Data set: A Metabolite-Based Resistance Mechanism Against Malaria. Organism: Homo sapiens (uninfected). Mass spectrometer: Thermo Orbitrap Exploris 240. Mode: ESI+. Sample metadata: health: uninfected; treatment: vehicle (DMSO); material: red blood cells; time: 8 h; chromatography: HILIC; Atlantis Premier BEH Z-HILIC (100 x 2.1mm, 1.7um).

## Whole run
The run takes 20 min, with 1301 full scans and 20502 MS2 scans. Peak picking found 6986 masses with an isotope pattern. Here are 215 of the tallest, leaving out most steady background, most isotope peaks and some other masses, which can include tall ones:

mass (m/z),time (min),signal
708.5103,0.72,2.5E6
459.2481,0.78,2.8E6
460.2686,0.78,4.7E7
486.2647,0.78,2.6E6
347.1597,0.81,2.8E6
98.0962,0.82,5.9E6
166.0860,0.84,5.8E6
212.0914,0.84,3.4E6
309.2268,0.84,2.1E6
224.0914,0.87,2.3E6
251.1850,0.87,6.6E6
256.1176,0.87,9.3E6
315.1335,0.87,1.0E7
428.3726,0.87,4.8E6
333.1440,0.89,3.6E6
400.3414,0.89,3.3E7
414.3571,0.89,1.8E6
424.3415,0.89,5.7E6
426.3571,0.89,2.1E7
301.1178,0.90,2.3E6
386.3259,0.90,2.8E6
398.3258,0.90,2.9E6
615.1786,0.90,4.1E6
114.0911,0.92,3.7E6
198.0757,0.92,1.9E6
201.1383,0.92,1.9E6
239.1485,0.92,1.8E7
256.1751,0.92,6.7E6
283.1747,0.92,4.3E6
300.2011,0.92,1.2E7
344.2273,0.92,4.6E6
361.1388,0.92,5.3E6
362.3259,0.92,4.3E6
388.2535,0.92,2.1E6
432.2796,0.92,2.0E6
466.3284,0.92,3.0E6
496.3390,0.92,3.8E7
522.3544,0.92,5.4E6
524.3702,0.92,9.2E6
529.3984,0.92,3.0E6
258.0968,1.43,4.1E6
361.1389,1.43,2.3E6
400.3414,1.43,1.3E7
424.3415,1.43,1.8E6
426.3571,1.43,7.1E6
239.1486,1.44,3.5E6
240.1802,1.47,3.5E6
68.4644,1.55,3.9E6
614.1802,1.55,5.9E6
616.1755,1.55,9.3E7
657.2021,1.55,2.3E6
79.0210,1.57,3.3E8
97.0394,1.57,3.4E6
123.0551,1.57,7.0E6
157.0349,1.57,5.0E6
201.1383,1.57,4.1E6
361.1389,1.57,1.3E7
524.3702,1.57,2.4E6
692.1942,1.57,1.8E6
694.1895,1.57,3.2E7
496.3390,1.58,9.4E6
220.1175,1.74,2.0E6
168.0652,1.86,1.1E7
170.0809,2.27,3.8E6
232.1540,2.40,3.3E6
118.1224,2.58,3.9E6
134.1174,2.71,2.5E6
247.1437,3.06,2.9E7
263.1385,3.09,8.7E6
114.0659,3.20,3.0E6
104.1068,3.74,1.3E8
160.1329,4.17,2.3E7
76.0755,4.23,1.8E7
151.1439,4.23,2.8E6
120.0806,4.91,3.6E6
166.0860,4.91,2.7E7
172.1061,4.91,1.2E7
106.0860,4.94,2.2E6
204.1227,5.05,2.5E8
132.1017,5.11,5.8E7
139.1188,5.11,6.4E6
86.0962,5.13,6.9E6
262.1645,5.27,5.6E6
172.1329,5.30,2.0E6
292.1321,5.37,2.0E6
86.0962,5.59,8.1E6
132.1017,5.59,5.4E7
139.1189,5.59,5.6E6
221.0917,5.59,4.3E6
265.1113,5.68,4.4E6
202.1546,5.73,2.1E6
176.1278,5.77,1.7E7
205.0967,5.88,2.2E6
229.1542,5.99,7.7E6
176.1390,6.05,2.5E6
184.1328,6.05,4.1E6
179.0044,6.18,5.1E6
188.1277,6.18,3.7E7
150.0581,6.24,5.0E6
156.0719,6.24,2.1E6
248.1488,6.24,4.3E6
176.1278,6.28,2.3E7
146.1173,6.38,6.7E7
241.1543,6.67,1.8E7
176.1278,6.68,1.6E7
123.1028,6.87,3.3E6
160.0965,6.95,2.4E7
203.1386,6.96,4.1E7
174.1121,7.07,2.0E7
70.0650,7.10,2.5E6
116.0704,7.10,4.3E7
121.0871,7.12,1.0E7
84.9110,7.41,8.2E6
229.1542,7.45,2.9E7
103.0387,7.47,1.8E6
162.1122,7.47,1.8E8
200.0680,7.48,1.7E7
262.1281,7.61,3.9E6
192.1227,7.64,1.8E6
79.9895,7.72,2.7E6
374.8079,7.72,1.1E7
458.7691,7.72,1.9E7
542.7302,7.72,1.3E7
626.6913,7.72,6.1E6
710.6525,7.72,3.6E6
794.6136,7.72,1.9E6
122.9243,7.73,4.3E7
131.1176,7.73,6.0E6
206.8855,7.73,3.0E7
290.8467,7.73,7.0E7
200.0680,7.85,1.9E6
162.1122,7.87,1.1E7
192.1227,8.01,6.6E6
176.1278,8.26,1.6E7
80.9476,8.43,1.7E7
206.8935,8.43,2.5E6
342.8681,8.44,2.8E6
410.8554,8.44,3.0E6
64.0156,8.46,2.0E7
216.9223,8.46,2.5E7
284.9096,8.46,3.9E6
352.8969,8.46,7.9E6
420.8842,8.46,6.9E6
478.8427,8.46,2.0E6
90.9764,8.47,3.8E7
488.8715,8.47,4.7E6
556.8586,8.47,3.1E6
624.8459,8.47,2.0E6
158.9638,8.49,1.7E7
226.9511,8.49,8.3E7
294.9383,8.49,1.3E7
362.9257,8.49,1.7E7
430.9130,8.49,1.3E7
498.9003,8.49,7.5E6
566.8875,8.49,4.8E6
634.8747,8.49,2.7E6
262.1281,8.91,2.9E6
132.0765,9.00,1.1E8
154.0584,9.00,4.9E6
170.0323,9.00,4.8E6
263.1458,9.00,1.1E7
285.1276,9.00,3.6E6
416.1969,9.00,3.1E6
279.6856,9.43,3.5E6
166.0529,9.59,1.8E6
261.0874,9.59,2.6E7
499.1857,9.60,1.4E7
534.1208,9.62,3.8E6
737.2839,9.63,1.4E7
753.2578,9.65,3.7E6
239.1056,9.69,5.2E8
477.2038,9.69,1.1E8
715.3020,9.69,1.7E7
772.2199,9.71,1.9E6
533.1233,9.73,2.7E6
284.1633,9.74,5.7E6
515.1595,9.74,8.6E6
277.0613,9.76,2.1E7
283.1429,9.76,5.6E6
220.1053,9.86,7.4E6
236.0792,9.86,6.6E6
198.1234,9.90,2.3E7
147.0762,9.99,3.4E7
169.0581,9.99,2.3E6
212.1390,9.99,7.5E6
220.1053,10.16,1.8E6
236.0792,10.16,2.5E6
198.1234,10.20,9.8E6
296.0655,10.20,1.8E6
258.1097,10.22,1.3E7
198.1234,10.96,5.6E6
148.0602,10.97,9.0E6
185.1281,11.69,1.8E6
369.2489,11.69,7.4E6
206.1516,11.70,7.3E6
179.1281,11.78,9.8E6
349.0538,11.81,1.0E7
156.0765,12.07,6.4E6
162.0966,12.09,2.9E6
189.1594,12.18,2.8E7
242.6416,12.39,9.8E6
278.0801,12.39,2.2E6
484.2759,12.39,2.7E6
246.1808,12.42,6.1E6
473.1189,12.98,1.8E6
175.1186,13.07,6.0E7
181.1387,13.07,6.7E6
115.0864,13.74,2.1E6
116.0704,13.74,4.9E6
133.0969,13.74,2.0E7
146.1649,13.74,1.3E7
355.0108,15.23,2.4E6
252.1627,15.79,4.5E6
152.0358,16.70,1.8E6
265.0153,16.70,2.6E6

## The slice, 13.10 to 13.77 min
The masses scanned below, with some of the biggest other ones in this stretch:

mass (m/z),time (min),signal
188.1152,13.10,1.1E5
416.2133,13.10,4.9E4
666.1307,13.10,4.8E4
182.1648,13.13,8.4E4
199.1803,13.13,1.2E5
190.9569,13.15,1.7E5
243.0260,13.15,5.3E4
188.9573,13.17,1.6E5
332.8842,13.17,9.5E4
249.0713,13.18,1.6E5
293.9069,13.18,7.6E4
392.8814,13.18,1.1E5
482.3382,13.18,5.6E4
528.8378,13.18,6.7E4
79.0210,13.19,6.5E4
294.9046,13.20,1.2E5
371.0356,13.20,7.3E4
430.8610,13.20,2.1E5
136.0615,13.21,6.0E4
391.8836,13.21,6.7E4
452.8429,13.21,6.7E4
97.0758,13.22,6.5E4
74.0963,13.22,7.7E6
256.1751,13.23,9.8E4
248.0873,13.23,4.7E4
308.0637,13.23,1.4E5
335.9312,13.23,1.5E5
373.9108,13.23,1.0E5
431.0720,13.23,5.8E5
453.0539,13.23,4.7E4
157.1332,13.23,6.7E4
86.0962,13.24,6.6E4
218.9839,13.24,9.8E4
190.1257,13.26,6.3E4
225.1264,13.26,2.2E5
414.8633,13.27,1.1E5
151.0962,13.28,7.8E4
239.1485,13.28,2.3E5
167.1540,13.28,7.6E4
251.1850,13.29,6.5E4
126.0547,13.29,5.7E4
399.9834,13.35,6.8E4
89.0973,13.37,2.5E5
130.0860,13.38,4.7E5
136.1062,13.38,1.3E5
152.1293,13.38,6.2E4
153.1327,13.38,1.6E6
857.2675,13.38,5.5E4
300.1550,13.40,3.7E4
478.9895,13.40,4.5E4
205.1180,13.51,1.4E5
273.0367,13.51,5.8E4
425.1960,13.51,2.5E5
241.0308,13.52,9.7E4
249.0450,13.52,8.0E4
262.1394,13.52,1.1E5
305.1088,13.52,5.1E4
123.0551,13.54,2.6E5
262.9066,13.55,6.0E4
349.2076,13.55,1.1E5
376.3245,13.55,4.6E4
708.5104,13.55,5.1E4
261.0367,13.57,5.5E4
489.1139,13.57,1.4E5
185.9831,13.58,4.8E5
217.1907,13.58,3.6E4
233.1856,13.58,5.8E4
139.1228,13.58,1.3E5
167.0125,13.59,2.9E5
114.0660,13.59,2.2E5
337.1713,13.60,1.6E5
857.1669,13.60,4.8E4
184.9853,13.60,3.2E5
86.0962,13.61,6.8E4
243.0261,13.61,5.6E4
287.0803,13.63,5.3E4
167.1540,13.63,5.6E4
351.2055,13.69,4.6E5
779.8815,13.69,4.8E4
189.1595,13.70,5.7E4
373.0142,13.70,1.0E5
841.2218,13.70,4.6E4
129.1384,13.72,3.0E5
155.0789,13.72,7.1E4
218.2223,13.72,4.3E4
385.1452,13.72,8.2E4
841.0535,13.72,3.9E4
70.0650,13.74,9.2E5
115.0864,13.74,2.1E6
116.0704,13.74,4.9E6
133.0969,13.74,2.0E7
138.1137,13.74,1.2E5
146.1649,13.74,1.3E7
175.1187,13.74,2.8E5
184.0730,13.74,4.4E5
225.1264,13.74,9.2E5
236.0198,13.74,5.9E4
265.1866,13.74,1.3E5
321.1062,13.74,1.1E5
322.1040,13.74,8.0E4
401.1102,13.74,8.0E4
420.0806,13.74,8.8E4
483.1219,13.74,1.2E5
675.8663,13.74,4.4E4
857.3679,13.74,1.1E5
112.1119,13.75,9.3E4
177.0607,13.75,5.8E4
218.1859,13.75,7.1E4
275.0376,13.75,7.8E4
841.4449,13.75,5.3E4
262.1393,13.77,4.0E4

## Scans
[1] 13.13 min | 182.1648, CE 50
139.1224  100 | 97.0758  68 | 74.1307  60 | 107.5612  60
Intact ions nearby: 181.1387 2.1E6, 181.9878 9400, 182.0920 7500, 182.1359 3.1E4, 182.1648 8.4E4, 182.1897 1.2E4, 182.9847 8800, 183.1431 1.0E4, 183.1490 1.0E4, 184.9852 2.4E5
Composition C10H20N3+; not identified further. Confidence 0.99.
Peak assignments: 139.1224 C8H15N2+ (loss of C2H5N) | 97.0758 C5H9N2+ (loss of C5H11N)

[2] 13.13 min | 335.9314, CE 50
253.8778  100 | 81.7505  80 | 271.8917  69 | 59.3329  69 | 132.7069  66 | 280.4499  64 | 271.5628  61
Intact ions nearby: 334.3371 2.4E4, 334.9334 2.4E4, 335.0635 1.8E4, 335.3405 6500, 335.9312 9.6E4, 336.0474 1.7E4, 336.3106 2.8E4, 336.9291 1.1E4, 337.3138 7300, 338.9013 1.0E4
Likely inorganic or metal-containing ion. Confidence 0.80.

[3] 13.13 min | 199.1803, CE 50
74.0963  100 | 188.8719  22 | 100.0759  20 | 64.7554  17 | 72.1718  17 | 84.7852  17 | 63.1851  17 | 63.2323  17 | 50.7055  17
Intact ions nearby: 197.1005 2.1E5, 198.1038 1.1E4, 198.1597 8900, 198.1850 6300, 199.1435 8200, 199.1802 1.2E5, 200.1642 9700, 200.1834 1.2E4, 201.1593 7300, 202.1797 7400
Likely formula C11H22N2O ([M+H]+, ion C11H23N2O+). Some main peaks are unassigned, so the spectrum may be mixed.

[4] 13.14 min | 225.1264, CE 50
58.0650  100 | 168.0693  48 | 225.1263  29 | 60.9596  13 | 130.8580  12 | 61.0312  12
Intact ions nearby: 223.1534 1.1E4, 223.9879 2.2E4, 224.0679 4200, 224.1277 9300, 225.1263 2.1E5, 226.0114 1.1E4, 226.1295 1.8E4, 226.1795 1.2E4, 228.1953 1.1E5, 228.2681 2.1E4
Likely formula C8H20N2O3S ([M+H]+, ion C8H21N2O3S+). Confidence 0.73.
Peak assignments: 225.1263 C8H21N2O3S+ precursor | 168.0693 C5H14NO3S+ (loss of C3H7N) | 58.0650 C3H8N+

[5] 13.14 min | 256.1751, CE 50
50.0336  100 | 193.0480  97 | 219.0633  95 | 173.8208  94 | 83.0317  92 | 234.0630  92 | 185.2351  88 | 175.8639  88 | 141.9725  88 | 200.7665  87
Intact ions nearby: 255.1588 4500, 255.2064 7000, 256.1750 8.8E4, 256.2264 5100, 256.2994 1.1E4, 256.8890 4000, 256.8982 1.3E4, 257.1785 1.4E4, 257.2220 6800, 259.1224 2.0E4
Composition C10H26NO6+; not identified further. Another ion of the same compound would help confirm this. Some main peaks are unassigned, so the spectrum may be mixed.

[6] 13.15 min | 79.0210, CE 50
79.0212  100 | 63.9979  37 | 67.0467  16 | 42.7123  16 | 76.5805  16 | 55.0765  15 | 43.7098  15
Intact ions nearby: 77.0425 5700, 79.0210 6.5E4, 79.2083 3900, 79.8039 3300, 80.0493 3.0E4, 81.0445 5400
Likely formula C2H6OS ([M+H]+, ion C2H7OS+).

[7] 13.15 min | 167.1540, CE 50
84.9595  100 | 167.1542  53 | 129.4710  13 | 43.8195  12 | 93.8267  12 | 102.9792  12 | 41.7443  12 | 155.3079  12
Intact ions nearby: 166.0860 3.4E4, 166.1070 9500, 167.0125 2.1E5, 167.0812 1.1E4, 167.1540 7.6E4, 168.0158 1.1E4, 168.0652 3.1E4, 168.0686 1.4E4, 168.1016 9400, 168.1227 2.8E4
Likely inorganic or metal-containing ion. This scan alone may not settle the call. Confidence 0.78. The spectrum may be mixed.

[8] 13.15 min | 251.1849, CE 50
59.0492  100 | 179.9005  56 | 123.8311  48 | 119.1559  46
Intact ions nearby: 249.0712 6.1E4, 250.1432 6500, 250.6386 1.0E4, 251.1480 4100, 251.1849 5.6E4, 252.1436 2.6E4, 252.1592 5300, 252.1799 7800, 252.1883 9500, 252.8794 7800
Best ion formula, uncertain: C12H27O5+. Some main peaks are unassigned, so the spectrum may be mixed.

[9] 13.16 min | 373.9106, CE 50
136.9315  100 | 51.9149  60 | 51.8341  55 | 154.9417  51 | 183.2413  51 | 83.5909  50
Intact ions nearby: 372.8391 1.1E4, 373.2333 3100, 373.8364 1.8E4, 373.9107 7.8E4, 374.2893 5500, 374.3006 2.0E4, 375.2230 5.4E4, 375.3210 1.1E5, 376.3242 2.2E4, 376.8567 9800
Likely inorganic or metal-containing ion. This scan alone may not settle the call. Confidence 0.78.

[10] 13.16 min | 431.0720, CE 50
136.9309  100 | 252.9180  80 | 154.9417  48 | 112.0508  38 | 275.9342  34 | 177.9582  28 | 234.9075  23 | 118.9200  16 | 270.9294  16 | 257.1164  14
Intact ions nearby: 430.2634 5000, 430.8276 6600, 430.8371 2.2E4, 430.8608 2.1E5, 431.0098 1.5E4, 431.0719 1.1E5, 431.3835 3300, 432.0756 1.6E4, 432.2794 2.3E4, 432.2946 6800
Best ion formula, uncertain: C11H21N4O10P2+. Some main peaks are unassigned, so the spectrum may be mixed. The spectrum may be mixed.

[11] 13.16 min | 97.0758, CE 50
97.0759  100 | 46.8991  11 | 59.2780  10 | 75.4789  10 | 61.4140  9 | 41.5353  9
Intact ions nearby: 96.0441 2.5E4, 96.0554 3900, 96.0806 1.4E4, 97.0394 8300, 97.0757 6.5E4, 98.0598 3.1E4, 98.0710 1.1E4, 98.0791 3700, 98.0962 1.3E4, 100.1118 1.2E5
Composition C5H9N2+; not identified further. This scan alone may not settle the call.

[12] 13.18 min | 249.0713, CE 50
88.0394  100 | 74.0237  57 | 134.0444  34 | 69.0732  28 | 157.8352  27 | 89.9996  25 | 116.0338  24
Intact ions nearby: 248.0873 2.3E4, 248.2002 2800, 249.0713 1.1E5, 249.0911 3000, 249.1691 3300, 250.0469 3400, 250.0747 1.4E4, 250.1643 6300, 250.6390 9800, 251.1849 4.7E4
Composition C8H13N2O7+; not identified further. Confidence 1.00.
Peak assignments: 134.0444 C4H8NO4+ | 116.0338 C4H6NO3+ | 88.0394 C3H6NO2+ | 74.0237 C2H4NO2+
Ranked candidates for C8H12N2O7 [M+H]+: 11% Aspartyl-Aspartate, NC(CC(=O)O)C(=O)NC(CC(=O)O)C(=O)O | 4% 2-((S)-3-Amino-3-carboxypropanamido)succinic acid, NC(CC(=O)NC(CC(=O)O)C(=O)O)C(=O)O | 85% other

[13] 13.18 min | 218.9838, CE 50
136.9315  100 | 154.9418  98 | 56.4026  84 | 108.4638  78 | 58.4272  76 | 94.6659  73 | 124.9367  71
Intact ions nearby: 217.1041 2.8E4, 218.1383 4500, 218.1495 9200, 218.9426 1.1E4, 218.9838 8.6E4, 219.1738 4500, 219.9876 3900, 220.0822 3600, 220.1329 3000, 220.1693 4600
Likely inorganic or metal-containing ion. This scan alone may not settle the call. Confidence 0.78.

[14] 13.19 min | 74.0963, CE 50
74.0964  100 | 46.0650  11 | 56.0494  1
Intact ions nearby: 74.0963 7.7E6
Composition C4H12N+; not identified further. May be an in-source fragment. Confidence 1.00.
Peak assignments: 74.0964 C4H12N+ precursor | 46.0650 C2H8N+ (loss of C2H4)

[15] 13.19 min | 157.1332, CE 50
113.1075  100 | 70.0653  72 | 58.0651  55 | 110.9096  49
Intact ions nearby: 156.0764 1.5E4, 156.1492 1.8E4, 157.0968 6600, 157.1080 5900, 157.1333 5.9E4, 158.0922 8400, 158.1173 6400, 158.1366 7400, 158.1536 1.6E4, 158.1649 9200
Likely formula C8H16N2O ([M+H]+, ion C8H17N2O+). Confidence 0.77.
Peak assignments: 113.1075 C6H13N2+ (loss of C2H4O) | 70.0653 C4H8N+ (loss of C4H9NO) | 58.0651 C3H8N+ (loss of C5H9NO)

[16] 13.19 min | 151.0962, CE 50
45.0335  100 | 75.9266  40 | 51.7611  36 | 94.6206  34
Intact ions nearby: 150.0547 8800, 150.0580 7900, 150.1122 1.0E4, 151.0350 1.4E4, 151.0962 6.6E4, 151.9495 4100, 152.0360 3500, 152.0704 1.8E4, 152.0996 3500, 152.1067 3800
Composition C6H15O4+; not identified further. This scan alone may not settle the call. Some main peaks are unassigned, so the spectrum may be mixed.

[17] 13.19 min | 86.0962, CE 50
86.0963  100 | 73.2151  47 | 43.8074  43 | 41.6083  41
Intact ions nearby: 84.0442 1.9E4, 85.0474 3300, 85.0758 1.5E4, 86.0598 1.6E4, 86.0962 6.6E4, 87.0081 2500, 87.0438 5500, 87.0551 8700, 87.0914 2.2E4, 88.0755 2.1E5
Best ion formula, uncertain: C5H12N+. This scan alone may not settle the call. Some main peaks are unassigned, so the spectrum may be mixed.

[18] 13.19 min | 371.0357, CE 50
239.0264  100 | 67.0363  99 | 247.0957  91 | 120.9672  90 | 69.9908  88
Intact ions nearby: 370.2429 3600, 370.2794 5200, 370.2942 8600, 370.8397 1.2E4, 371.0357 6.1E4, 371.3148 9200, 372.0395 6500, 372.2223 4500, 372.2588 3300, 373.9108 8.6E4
Composition C10H13N4NaO8P+; not identified further. Another ion of the same compound would help confirm this.

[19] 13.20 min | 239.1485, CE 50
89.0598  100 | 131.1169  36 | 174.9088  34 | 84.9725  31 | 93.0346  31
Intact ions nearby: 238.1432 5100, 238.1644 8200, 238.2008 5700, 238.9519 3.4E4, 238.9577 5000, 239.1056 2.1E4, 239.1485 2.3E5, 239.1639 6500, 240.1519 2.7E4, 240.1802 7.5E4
Likely formula C10H22O6 ([M+H]+, ion C10H23O6+).

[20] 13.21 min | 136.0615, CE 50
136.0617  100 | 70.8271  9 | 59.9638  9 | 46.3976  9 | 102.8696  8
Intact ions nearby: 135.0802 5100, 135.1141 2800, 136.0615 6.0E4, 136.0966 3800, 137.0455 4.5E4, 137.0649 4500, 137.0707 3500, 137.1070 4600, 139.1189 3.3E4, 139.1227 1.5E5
Composition C5H6N5+; not identified further. This scan alone may not settle the call.

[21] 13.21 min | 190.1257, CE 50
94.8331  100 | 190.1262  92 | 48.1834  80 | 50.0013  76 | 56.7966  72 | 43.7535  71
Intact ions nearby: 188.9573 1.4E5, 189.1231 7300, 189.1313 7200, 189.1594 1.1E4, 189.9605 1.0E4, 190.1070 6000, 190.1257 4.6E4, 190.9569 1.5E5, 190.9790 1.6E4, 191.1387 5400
Composition C9H20NOS+; not identified further. This scan alone may not settle the call. Some main peaks are unassigned, so the spectrum may be mixed.

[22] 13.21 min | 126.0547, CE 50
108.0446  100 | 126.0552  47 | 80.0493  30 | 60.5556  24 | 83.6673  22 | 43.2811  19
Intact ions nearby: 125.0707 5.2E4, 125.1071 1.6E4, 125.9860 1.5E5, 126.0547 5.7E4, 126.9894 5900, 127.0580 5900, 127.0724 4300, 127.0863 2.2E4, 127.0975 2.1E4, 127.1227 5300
Likely formula C6H7NO2 ([M+H]+, ion C6H8NO2+). Confidence 0.98. The spectrum may be mixed.
Peak assignments: 126.0552 C6H8NO2+ precursor | 108.0446 C6H6NO+ (loss of H2O) | 80.0493 C5H6N+ (loss of CH2O2)

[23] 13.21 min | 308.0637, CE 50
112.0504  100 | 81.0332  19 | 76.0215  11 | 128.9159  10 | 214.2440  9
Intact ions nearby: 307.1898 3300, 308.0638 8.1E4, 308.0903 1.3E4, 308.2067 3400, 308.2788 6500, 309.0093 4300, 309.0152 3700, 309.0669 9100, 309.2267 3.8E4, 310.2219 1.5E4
[M+H]+ of C9H14N3O7P, probably 2'-deoxycytidine 5'-monophosphate, Nc1ccn(C2CC(O)C(COP(=O)(O)O)O2)c(=O)n1. Confidence 0.74. Likely class: Pyrimidine nucleotides.
Peak assignments: 112.0504 C4H6N3O+ | 81.0332 C5H5O+
Ranked candidates for C9H14N3O7P [M+H]+: 74% 2'-deoxycytidine 5'-monophosphate, Nc1ccn(C2CC(O)C(COP(=O)(O)O)O2)c(=O)n1 | 26% other

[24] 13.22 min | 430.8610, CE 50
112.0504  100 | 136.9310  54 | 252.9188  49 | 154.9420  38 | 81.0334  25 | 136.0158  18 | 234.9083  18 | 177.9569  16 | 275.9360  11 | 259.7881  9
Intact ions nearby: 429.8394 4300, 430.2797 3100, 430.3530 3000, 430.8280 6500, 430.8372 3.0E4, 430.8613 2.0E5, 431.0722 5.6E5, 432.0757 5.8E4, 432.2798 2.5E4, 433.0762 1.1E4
Likely inorganic or metal-containing ion. Confidence 0.80. The spectrum may be mixed.

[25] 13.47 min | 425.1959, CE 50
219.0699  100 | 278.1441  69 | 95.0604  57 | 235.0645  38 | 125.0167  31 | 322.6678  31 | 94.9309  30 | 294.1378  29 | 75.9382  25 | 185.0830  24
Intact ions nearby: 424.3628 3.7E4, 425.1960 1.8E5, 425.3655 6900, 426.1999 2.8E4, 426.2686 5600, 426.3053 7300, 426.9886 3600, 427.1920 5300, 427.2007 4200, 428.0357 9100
No confident formula. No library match.

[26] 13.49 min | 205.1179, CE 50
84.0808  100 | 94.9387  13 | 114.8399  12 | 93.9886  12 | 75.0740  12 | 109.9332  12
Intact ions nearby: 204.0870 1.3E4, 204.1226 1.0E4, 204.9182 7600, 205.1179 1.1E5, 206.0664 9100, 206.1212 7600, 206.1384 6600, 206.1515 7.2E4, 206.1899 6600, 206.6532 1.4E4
Composition C8H17N2O4+; not identified further. Confidence 0.97. Likely class: Carboxylic acids and derivatives.
Peak assignments: 84.0808 C5H10N+
Ranked candidates for C8H16N2O4 [M+H]+: 29% CML - carboxymethyl lysine, NC(CCCCNCC(=O)O)C(=O)O | 71% other

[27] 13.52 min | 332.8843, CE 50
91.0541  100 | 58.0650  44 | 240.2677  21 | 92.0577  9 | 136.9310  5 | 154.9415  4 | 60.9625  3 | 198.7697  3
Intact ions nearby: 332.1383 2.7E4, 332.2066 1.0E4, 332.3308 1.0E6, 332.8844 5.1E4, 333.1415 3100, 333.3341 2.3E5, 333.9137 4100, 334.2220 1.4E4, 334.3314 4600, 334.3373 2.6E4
No confident formula. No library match. The spectrum may be mixed.

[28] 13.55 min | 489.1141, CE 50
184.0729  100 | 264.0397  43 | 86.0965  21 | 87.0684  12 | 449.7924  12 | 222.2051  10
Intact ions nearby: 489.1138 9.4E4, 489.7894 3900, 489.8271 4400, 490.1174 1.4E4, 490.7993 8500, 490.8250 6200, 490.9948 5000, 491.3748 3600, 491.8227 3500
Composition C14H27N4O11P2+; not identified further. Confidence 0.96.
Peak assignments: 184.0729 C5H15NO4P+ | 86.0965 C5H12N+

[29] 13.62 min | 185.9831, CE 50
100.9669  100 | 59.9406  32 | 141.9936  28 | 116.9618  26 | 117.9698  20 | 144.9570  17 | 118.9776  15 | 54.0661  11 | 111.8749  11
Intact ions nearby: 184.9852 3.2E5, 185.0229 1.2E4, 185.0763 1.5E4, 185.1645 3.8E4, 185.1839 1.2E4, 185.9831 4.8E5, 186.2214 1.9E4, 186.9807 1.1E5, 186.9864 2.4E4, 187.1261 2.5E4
Likely inorganic or metal-containing ion. Confidence 0.80.

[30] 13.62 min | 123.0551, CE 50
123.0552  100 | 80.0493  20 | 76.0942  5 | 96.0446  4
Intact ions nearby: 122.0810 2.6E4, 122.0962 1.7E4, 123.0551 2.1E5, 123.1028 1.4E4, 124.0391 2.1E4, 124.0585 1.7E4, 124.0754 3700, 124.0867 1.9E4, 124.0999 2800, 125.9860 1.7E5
[M+H]+ of C6H6N2O; best candidate, uncertain: Nicotinamide, NC(=O)c1cccnc1. Confidence 0.51.
Peak assignments: 123.0552 C6H7N2O+ precursor | 96.0446 C5H6NO+ (loss of HCN) | 80.0493 C5H6N+ (loss of HNCO)
Ranked candidates for C6H6N2O [M+H]+: 51% Nicotinamide, NC(=O)c1cccnc1 | 13% Isonicotinamide, NC(=O)c1ccncc1 | 36% other

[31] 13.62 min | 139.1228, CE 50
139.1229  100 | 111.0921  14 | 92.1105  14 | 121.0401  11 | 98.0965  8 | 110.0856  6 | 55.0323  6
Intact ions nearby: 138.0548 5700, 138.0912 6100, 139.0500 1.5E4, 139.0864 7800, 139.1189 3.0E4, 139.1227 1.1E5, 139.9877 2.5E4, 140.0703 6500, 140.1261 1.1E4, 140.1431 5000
Composition C8H15N2+; not identified further.

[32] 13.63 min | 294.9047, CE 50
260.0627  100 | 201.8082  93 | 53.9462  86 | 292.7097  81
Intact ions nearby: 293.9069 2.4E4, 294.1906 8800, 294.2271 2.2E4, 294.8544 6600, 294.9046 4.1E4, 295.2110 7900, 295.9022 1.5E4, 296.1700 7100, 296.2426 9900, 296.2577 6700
Likely inorganic or metal-containing ion. Confidence 0.65.

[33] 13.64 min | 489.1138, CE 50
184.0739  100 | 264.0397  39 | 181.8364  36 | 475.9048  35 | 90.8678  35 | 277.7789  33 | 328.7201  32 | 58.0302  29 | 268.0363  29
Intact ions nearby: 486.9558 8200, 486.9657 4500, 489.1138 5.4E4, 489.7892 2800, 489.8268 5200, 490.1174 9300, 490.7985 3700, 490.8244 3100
Composition C14H27N4O11P2+; not identified further.

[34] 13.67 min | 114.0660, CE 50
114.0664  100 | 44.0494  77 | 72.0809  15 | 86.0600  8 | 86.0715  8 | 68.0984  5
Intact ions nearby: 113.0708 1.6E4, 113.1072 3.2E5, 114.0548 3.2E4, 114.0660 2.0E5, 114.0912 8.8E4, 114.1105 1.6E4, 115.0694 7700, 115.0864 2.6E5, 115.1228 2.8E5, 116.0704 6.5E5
[M+H]+ of C4H7N3O, probably Creatinine, CN1CC(=O)NC1=N. Confidence 0.87.
Peak assignments: 114.0664 C4H8N3O+ precursor | 86.0715 C3H8N3+ (loss of CO) | 44.0494 C2H6N+ (loss of C2H2N2O)
Ranked candidates for C4H7N3O [M+H]+: 87% Creatinine, CN1CC(=O)NC1=N | 13% other

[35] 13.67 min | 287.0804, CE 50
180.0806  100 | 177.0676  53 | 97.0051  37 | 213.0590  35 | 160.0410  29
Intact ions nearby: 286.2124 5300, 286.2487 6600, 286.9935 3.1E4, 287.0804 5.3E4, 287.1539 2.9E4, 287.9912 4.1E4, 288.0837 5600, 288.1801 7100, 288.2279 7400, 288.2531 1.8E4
Best ion formula, uncertain: C9H21O6P2+. This scan alone may not settle the call. Some main peaks are unassigned, so the spectrum may be mixed. The spectrum may be mixed.

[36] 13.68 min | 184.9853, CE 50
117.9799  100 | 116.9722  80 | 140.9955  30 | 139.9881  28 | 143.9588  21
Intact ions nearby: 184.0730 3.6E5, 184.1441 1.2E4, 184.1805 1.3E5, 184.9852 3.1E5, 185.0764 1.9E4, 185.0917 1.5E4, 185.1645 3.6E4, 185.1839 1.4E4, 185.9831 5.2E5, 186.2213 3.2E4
Likely inorganic or metal-containing ion. Confidence 0.65.

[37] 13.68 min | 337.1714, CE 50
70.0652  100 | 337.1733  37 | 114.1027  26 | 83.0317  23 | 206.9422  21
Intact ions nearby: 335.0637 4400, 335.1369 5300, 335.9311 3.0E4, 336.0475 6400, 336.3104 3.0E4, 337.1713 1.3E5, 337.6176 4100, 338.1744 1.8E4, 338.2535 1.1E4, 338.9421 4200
Likely formula C12H24N4O7 ([M+H]+, ion C12H25N4O7+). This scan alone may not settle the call. Confidence 0.87.
Peak assignments: 337.1733 C12H25N4O7+ precursor | 114.1027 C5H12N3+ | 70.0652 C4H8N+

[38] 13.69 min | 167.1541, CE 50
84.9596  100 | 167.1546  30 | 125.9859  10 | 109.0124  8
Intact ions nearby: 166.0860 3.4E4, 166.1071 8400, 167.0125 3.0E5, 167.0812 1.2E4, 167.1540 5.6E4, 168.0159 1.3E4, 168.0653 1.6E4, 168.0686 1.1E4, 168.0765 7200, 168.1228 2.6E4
Best ion formula, uncertain: C10H19N2+. Some main peaks are unassigned, so the spectrum may be mixed. The spectrum may be mixed.

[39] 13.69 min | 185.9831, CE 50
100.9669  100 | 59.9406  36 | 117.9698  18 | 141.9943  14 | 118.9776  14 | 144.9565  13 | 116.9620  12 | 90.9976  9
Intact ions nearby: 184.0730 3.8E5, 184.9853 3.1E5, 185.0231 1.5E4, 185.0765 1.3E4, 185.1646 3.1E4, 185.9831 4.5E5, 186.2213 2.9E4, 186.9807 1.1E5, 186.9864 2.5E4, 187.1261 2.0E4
Likely inorganic or metal-containing ion. Confidence 0.80.

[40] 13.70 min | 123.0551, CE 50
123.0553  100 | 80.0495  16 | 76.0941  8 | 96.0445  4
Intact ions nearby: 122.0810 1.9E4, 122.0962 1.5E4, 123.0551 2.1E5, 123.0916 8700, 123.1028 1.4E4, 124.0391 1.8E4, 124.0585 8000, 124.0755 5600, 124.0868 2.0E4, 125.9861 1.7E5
Likely formula C6H6N2O ([M+H]+, ion C6H7N2O+). Confidence 0.85.
Peak assignments: 123.0553 C6H7N2O+ precursor | 96.0445 C5H6NO+ (loss of HCN) | 80.0495 C5H6N+ (loss of HNCO)
Ranked candidates for C6H6N2O [M+H]+: 49% Nicotinamide, NC(=O)c1cccnc1 | 15% Isonicotinamide, NC(=O)c1ccncc1 | 3% CC1=NNC(=O)C12C=C2 (in silico) | 33% other

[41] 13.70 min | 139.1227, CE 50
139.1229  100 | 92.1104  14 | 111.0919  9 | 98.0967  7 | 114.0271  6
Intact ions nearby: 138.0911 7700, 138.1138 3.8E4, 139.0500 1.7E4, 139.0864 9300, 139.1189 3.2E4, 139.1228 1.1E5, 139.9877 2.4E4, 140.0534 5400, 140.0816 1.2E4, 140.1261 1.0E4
Composition C8H15N2+; not identified further.

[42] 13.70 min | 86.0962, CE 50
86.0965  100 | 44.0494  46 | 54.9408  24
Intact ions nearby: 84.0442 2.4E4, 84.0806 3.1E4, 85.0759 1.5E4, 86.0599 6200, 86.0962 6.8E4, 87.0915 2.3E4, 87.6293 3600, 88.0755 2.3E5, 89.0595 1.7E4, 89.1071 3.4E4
Composition C5H12N+; not identified further. This scan alone may not settle the call. Confidence 0.97.
Peak assignments: 86.0965 C5H12N+ precursor | 44.0494 C2H6N+ (loss of C3H6)

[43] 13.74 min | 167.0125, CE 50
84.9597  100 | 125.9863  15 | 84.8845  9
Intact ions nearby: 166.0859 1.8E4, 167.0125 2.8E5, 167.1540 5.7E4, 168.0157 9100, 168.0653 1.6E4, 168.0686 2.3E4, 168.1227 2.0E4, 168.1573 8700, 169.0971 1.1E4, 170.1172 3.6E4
Probably not a sample metabolite as such: calcium adduct ion, CaC5H7N2O2+. This scan alone may not settle the call. Confidence 0.87.

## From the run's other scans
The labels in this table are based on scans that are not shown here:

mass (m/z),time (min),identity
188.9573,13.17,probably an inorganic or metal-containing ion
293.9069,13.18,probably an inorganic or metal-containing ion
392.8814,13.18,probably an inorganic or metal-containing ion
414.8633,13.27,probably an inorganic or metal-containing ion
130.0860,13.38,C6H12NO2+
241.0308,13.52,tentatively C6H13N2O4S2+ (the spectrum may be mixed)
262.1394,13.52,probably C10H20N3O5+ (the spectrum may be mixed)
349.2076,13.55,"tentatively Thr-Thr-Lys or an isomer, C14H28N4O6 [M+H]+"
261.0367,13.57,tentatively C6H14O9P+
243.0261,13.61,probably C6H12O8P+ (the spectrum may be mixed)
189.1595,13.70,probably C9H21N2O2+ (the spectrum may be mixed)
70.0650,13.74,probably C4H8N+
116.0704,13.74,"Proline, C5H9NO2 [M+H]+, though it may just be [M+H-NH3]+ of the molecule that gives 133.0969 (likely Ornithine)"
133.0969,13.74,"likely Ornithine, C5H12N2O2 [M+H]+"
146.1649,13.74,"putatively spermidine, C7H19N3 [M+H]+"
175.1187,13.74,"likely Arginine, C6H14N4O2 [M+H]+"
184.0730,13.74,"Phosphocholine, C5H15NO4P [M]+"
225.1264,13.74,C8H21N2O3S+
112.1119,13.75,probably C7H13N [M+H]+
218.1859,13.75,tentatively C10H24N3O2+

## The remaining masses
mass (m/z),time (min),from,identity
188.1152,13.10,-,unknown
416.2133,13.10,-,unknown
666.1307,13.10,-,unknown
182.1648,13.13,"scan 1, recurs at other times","C10H20N3+ (perhaps background, or a peak's tail)"
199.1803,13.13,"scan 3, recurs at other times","probably C11H22N2O [M+H]+ (the spectrum may be mixed) (perhaps background, or a peak's tail)"
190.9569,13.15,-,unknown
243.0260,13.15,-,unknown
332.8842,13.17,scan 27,unknown
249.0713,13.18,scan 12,C8H13N2O7+
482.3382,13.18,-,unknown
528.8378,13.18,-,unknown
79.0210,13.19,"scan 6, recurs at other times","probably C2H6OS [M+H]+ (perhaps background, or a peak's tail)"
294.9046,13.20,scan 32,probably an inorganic or metal-containing ion
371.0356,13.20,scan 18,probably C10H13N4NaO8P+
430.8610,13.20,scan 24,probably an inorganic or metal-containing ion
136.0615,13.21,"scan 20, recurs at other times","probably C5H6N5+ (perhaps background, or a peak's tail)"
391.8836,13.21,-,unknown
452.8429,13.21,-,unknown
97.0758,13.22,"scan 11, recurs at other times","probably C5H9N2+ (perhaps background, or a peak's tail)"
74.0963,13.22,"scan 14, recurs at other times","C4H12N+ (perhaps background, or a peak's tail)"
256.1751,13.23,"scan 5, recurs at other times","probably C10H26NO6+ (the spectrum may be mixed) (perhaps background, or a peak's tail)"
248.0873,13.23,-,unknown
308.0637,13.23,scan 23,"likely 2'-deoxycytidine 5'-monophosphate, C9H14N3O7P [M+H]+"
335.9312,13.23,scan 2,probably an inorganic or metal-containing ion
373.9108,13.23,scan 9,probably an inorganic or metal-containing ion
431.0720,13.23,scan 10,tentatively C11H21N4O10P2+ (the spectrum may be mixed)
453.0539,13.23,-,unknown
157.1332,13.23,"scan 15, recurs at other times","probably C8H16N2O [M+H]+ (perhaps background, or a peak's tail)"
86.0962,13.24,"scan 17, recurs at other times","tentatively C5H12N+ (the spectrum may be mixed) (perhaps background, or a peak's tail)"
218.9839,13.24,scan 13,probably an inorganic or metal-containing ion
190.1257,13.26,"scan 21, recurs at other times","probably C9H20NOS+ (the spectrum may be mixed) (perhaps background, or a peak's tail)"
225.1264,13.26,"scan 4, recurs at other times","probably C8H20N2O3S [M+H]+ (perhaps background, or a peak's tail)"
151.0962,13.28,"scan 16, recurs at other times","probably C6H15O4+ (the spectrum may be mixed) (perhaps background, or a peak's tail)"
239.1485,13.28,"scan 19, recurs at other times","probably C10H22O6 [M+H]+ (perhaps background, or a peak's tail)"
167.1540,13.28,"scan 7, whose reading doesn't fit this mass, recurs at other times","unknown (perhaps background, or a peak's tail)"
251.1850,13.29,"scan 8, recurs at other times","tentatively C12H27O5+ (the spectrum may be mixed) (perhaps background, or a peak's tail)"
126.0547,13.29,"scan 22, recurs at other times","probably C6H7NO2 [M+H]+ (the spectrum may be mixed) (perhaps background, or a peak's tail)"
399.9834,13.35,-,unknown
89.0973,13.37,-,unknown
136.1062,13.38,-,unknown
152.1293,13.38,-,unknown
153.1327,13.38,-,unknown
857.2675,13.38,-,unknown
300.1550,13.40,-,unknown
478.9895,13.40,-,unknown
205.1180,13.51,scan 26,C8H17N2O4+
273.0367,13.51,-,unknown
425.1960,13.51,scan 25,unknown
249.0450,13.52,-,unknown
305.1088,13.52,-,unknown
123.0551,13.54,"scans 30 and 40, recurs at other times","tentatively Nicotinamide, C6H6N2O [M+H]+ (perhaps background, or a peak's tail)"
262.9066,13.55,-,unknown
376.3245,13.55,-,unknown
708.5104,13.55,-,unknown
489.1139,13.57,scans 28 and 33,C14H27N4O11P2+
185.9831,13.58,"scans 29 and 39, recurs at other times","probably an inorganic or metal-containing ion (perhaps background, or a peak's tail)"
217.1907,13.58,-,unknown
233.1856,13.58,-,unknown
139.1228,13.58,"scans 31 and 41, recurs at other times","probably C8H15N2+ (perhaps background, or a peak's tail)"
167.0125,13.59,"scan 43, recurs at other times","probably a calcium adduct ion (perhaps background, or a peak's tail)"
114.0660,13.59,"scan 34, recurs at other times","likely Creatinine, C4H7N3O [M+H]+ (perhaps background, or a peak's tail)"
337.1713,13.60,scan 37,probably C12H24N4O7 [M+H]+
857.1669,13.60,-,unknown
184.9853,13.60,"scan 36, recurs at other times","probably an inorganic or metal-containing ion (perhaps background, or a peak's tail)"
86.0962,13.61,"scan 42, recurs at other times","probably C5H12N+ (perhaps background, or a peak's tail)"
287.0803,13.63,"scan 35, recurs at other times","tentatively C9H21O6P2+ (the spectrum may be mixed) (perhaps background, or a peak's tail)"
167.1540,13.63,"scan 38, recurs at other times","tentatively C10H19N2+ (the spectrum may be mixed) (perhaps background, or a peak's tail)"
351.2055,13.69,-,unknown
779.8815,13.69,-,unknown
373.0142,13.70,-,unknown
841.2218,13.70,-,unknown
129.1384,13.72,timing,probably [M+H-NH3]+ of the molecule that gives 146.1649 (putatively spermidine)
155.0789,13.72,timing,probably [M+Na]+ of the molecule that gives 133.0969 (likely Ornithine)
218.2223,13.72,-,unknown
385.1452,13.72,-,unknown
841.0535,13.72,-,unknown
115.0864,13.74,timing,probably [M+H-H2O]+ of the molecule that gives 133.0969 (likely Ornithine)
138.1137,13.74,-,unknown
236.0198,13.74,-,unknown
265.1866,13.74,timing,probably [2M+H]+ of the molecule that gives 133.0969 (likely Ornithine)
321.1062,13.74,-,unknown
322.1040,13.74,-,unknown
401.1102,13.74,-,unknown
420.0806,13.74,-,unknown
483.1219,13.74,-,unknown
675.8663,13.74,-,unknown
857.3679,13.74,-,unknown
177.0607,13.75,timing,probably [M+2Na-H]+ of the molecule that gives 133.0969 (likely Ornithine)
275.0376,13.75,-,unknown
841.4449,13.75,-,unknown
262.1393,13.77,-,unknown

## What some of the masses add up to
- At 13.74 min, 5 masses probably come from one molecule, likely Ornithine (C5H12N2O2): 133.0969 [M+H]+, 155.0789 [M+Na]+, 115.0864 [M+H-H2O]+, 177.0607 [M+2Na-H]+ and 265.1866 [2M+H]+.
- At 13.74 min, 2 masses probably come from one molecule, putatively spermidine (C7H19N3): 146.1649 [M+H]+ and 129.1384 [M+H-NH3]+.